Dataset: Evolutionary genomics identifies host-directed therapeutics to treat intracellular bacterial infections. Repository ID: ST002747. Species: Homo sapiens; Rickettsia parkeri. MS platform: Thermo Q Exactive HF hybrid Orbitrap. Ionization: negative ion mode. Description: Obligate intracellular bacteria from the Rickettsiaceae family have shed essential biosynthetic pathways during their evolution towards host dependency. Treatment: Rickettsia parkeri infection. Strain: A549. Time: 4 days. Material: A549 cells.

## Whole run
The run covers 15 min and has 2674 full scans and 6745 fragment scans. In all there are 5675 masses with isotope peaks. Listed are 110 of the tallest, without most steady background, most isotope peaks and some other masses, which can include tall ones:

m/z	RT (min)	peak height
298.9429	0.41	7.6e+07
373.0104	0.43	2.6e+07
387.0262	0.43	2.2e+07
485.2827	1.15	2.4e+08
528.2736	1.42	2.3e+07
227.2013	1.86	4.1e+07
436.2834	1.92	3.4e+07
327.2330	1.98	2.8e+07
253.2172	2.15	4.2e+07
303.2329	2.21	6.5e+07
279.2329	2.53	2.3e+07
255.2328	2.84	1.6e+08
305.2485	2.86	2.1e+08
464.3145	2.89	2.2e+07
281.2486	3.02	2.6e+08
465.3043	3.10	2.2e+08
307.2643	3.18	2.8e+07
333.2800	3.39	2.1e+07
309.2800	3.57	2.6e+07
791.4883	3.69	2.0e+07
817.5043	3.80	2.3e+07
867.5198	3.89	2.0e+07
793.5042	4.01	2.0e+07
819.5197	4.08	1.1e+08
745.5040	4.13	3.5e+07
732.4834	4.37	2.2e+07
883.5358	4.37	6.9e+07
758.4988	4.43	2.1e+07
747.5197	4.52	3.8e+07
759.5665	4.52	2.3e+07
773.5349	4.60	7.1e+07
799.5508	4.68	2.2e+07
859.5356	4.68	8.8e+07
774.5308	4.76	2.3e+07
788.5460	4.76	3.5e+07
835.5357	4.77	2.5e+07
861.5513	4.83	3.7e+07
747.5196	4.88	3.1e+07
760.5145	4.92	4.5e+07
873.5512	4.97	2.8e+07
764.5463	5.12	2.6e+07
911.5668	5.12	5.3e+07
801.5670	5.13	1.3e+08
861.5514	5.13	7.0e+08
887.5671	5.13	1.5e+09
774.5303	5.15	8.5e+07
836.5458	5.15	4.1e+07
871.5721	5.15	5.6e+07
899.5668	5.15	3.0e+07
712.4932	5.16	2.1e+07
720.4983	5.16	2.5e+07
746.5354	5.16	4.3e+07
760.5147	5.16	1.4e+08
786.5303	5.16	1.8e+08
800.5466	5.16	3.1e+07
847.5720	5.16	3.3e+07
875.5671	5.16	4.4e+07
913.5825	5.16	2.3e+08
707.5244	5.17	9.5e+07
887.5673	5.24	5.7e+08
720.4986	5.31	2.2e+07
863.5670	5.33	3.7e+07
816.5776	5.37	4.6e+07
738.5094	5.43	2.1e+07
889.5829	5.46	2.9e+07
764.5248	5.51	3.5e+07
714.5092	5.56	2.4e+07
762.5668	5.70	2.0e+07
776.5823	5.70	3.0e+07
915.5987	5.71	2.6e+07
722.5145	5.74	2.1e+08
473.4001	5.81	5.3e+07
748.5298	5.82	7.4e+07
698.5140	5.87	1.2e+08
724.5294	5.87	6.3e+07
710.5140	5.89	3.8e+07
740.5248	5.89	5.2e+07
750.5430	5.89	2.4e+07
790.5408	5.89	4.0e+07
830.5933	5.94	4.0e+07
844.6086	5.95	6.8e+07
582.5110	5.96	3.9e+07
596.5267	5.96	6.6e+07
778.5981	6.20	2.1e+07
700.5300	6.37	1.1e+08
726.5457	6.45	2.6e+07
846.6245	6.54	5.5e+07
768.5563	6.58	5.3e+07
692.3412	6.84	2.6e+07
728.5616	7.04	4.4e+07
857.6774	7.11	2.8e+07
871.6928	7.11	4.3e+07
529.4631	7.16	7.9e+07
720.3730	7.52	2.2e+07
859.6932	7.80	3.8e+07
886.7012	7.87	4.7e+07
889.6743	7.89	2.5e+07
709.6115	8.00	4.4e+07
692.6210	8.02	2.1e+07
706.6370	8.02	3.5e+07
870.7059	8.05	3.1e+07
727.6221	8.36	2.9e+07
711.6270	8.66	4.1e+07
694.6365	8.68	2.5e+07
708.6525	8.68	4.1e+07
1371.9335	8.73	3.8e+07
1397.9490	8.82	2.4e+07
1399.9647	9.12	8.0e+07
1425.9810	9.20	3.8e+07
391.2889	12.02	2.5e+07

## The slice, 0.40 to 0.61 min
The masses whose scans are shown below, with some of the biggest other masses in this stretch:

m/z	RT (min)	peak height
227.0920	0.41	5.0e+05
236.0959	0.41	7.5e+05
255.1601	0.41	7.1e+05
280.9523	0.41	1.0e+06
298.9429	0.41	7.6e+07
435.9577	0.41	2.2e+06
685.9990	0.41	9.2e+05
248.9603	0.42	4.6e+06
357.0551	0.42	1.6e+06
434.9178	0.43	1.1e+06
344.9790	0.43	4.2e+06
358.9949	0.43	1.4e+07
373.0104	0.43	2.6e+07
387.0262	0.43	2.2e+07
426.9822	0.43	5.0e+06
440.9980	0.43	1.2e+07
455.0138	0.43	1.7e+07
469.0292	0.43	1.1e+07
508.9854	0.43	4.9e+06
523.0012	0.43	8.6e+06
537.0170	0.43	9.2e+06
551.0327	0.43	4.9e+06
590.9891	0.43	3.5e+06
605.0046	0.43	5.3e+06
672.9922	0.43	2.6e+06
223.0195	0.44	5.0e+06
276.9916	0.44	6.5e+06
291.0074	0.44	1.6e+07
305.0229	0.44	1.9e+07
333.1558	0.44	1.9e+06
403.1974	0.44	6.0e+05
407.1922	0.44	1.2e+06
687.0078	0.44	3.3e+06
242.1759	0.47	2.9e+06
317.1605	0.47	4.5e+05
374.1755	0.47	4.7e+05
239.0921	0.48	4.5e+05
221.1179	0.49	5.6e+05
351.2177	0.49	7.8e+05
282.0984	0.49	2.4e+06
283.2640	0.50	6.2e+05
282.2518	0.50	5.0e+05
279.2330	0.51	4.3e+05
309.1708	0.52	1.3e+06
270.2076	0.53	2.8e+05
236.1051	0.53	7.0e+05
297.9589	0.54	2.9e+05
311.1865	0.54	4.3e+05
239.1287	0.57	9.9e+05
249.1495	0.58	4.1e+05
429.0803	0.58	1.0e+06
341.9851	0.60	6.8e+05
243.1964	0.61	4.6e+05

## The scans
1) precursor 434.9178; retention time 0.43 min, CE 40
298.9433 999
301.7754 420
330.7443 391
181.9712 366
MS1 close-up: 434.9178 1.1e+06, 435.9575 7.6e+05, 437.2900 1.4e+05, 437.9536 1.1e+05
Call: Reads as inorganic or metal-containing ion. (p = 0.65)

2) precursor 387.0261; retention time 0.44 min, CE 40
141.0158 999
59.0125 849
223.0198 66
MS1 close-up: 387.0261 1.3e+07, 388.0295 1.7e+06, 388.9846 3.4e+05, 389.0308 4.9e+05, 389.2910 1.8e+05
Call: Likely salt cluster ion: C10H15O10Na4-. (p = 0.86)

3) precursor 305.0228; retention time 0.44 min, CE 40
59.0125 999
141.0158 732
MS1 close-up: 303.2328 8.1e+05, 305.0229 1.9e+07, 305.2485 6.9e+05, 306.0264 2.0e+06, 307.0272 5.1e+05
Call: Likely salt cluster ion: C8H12O8Na3-. (p = 0.97)

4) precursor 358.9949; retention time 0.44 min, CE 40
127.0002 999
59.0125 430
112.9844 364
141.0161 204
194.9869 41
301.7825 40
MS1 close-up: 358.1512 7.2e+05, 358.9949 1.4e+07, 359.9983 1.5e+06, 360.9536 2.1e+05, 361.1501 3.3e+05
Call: Likely salt cluster ion: C8H9O8F3Na3-. (p = 0.96)

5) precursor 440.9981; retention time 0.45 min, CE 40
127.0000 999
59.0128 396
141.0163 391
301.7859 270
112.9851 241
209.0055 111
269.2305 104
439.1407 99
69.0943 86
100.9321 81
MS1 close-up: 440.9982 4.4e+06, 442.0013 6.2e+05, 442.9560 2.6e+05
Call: Likely salt cluster ion: C10H12O10F3Na4-. (p = 0.86)

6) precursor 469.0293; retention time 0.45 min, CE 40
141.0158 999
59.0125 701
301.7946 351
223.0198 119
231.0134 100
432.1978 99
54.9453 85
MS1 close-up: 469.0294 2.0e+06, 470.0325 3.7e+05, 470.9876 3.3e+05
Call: Likely salt cluster ion: C12H18O12Na5-. (p = 0.92)

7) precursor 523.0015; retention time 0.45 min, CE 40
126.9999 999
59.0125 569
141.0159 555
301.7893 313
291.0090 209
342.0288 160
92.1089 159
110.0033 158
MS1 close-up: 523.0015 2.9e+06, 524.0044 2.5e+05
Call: Likely salt cluster ion: C12H15O12F3Na5-. A better scan would help confirm this. (p = 0.79)

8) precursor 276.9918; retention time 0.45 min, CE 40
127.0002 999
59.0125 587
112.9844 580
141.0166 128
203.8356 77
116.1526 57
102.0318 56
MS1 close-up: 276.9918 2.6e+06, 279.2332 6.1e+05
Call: Likely magnesium adduct ion: MgC15H6O2Cl-. (p = 0.59)

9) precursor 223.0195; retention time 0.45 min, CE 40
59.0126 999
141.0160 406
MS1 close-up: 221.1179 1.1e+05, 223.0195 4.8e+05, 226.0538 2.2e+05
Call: Likely salt cluster ion: C6H9O6Na2-. (p = 0.97)

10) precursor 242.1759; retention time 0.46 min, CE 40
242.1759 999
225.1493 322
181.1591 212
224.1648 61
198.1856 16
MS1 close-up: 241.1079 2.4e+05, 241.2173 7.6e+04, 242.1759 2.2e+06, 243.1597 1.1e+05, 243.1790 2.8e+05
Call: C13H24NO3-; most likely C13H25NO3 as [M-H]-. No structure assigned. (p = 1.00). Class: Fatty Acyls.
Fragment ions: m/z 242.1759 C13H24NO3- precursor; m/z 225.1493 C13H21O3- loss of NH3; m/z 224.1648 C13H22NO2- loss of H2O; m/z 198.1856 C12H24NO- loss of CO2; m/z 181.1591 C12H21O- loss of CH3NO2
Ranked candidates for C13H25NO3 [M-H]-: 13-amino-13-oxotridecanoic acid, NC(=O)CCCCCCCCCCCC(=O)O (in silico) (0.17); other (0.83)

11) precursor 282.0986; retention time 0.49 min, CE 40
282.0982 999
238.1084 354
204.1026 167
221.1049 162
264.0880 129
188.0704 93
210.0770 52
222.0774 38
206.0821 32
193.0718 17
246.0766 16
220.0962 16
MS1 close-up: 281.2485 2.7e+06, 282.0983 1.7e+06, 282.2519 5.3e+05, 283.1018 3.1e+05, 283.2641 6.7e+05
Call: Tentative composition C13H16NO6-. (p = 0.78).
Fragment ions: m/z 282.0982 C13H16NO6- precursor; m/z 264.0880 C13H14NO5- loss of H2O; m/z 246.0766 C13H12NO4- loss of 2 H2O; m/z 238.1084 C12H16NO4- loss of CO2; m/z 222.0774 C11H12NO4- loss of C2H4O2; m/z 221.1049 C12H15NO3-•; m/z 210.0770 C10H12NO4- loss of C3H4O2; m/z 206.0821 C11H12NO3- loss of C2H4O3; m/z 204.1026 C12H14NO2- loss of CH2O4; m/z 193.0718 C7H13O6- loss of C6H3N

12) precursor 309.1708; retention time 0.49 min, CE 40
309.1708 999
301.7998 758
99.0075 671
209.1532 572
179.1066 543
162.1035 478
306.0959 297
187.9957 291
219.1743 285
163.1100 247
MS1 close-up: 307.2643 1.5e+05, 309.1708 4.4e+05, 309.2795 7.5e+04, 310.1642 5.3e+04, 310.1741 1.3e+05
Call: Ion formula C17H25O5-; adduct and structure open. A better scan would help confirm this.

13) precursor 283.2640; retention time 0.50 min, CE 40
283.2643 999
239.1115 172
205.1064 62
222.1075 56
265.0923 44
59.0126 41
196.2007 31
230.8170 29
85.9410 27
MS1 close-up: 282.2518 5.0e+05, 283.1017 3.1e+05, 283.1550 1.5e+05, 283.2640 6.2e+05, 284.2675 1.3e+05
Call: Tentative composition C18H35O2-. A better scan would help confirm this. The spectrum may be mixed.

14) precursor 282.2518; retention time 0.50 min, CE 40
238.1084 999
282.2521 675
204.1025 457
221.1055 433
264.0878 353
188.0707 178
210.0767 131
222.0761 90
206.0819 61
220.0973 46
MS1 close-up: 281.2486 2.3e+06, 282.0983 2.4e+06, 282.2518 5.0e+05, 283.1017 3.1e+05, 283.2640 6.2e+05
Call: Tentative composition C18H33O2-. What was isolated is the M+1 isotope of that ion. The spectrum may be mixed.

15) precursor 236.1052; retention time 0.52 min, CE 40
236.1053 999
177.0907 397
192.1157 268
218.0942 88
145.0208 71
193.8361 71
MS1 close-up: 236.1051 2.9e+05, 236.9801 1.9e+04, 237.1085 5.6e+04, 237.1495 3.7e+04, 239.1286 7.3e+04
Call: Losses from the precursor: H2O to 218.0942, CO2 to 192.1157. No formula scored well. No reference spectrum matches.

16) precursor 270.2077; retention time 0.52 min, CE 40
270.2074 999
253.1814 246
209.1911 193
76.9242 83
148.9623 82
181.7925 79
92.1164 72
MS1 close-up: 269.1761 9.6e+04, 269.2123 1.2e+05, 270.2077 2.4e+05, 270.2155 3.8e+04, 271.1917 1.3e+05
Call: Tentative composition C15H28NO3-. (p = 0.79).
Fragment ions: m/z 270.2074 C15H28NO3- precursor; m/z 253.1814 C15H25O3- loss of NH3; m/z 209.1911 C14H25O- loss of CH3NO2

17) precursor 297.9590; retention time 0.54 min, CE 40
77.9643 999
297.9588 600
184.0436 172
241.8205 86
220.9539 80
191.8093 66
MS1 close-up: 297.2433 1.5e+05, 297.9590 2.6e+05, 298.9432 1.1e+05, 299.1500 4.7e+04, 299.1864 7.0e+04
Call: Reads as inorganic or metal-containing ion. (p = 0.65)

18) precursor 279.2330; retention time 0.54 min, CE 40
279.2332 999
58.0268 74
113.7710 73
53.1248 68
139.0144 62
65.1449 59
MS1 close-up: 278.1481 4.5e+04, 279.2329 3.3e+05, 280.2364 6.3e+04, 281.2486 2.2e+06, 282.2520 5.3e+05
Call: Tentative composition C18H31O2-. A better scan would help confirm this.

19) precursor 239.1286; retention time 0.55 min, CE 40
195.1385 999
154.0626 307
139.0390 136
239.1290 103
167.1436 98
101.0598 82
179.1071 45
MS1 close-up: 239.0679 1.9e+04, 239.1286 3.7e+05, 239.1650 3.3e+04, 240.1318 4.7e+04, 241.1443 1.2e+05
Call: C13H19O4-; most likely C13H20O4 as [M-H]-. No structure assigned. (p = 0.99).
Fragment ions: m/z 239.1290 C13H19O4- precursor; m/z 195.1385 C12H19O2- loss of CO2; m/z 179.1071 C11H15O2- loss of C2H4O2; m/z 167.1436 C11H19O- loss of C2O3; m/z 154.0626 C8H10O3-•; m/z 139.0390 C7H7O3-; m/z 101.0598 C5H9O2-
Ranked candidates for C13H20O4 [M-H]-: CC(C)CC(=O)C1=C(O)C(CC(C)C)OC1=O (0.07); CC(C)(C)C(=O)C1(O)OC(=O)C=C1C(C)(C)C (in silico) (0.07); other (0.86)

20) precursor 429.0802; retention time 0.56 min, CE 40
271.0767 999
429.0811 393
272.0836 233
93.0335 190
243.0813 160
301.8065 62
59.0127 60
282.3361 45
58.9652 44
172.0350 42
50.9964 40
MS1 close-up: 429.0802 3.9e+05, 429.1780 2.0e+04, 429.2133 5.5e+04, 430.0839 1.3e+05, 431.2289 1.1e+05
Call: [M-H]- of C25H18O5S; a weak lead is O=C1C=CC(=C(c2ccc(O)cc2)c2ccccc2S(=O)(=O)Oc2ccccc2)C=C1 or something close to it. (p = 0.51).
Fragment ions: m/z 429.0811 C25H17O5S- precursor; m/z 272.0836 C19H12O2-•; m/z 271.0767 C19H11O2-; m/z 243.0813 C18H11O-
Ranked candidates for C25H18O5S [M-H]-: O=C1C=CC(=C(c2ccc(O)cc2)c2ccccc2S(=O)(=O)Oc2ccccc2)C=C1 (0.42); O=S1(=O)OC(c2ccc(O)cc2)(c2ccc(O)cc2)c2cccc(-c3ccccc3)c21 (in silico) (0.03); O=S(=O)(O)c1ccc2c(c1)C(c1ccc(O)cc1)(c1ccc(O)cc1)c1ccccc1-2 (in silico) (0.03); other (0.52)

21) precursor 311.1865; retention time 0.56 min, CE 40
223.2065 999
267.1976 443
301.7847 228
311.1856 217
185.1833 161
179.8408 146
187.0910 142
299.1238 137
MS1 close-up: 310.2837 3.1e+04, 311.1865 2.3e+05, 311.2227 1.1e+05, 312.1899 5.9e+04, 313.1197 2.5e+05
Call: Tentative composition C17H27O5-. A better scan would help confirm this.

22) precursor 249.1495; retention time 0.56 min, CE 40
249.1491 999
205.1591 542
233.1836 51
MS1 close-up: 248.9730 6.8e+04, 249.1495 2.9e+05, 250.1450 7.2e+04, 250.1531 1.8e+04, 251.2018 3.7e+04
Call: Ion formula C15H21O3-; adduct and structure open. A better scan would help confirm this. (p = 0.96).
Fragment ions: m/z 249.1491 C15H21O3- precursor; m/z 205.1591 C14H21O- loss of CO2

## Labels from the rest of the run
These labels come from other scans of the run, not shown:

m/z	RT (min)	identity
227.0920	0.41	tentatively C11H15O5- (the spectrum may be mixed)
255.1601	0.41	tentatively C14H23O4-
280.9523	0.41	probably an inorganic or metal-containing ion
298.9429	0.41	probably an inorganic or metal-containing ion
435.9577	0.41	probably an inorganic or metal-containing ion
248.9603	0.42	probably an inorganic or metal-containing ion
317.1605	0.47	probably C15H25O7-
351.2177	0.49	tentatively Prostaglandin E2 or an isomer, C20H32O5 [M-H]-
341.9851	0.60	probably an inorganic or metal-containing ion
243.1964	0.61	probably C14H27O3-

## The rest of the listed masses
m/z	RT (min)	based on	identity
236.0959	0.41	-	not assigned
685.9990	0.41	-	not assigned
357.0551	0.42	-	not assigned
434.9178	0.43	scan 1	probably an inorganic or metal-containing ion
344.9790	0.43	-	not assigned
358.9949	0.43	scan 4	probably a salt cluster ion
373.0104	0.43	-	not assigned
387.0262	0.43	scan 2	probably a salt cluster ion
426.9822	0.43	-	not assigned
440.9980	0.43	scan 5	probably a salt cluster ion
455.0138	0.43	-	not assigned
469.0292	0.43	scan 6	probably a salt cluster ion
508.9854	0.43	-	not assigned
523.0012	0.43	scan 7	probably a salt cluster ion
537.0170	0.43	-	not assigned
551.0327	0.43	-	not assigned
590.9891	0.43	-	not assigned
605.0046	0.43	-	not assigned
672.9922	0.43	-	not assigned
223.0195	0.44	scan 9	probably a salt cluster ion
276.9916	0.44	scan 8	probably a magnesium adduct ion
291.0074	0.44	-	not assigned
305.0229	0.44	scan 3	probably a salt cluster ion
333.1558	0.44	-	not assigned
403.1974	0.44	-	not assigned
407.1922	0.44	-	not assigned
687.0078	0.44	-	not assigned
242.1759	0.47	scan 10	probably C13H25NO3 [M-H]-
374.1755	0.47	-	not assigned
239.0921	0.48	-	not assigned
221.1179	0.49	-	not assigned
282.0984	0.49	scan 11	tentatively C13H16NO6-
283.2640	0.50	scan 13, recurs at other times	tentatively C18H35O2- (the spectrum may be mixed) (perhaps background, or a peak's tail)
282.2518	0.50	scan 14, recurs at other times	perhaps an isotope peak of C18H33O2- (perhaps background, or a peak's tail)
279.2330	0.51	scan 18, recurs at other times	tentatively C18H31O2- (perhaps background, or a peak's tail)
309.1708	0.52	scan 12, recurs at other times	probably C17H25O5- (perhaps background, or a peak's tail)
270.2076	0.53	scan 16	tentatively C15H28NO3-
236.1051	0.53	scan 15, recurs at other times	not assigned (perhaps background, or a peak's tail)
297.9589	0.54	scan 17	probably an inorganic or metal-containing ion
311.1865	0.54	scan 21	tentatively C17H27O5-
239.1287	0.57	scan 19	probably C13H20O4 [M-H]-
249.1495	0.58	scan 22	probably C15H21O3-
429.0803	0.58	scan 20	tentatively O=C1C=CC(=C(c2ccc(O)cc2)c2ccccc2S(=O)(=O)Oc2ccccc2)C=C1 or an isomer, C25H18O5S [M-H]-, usually a lab contaminant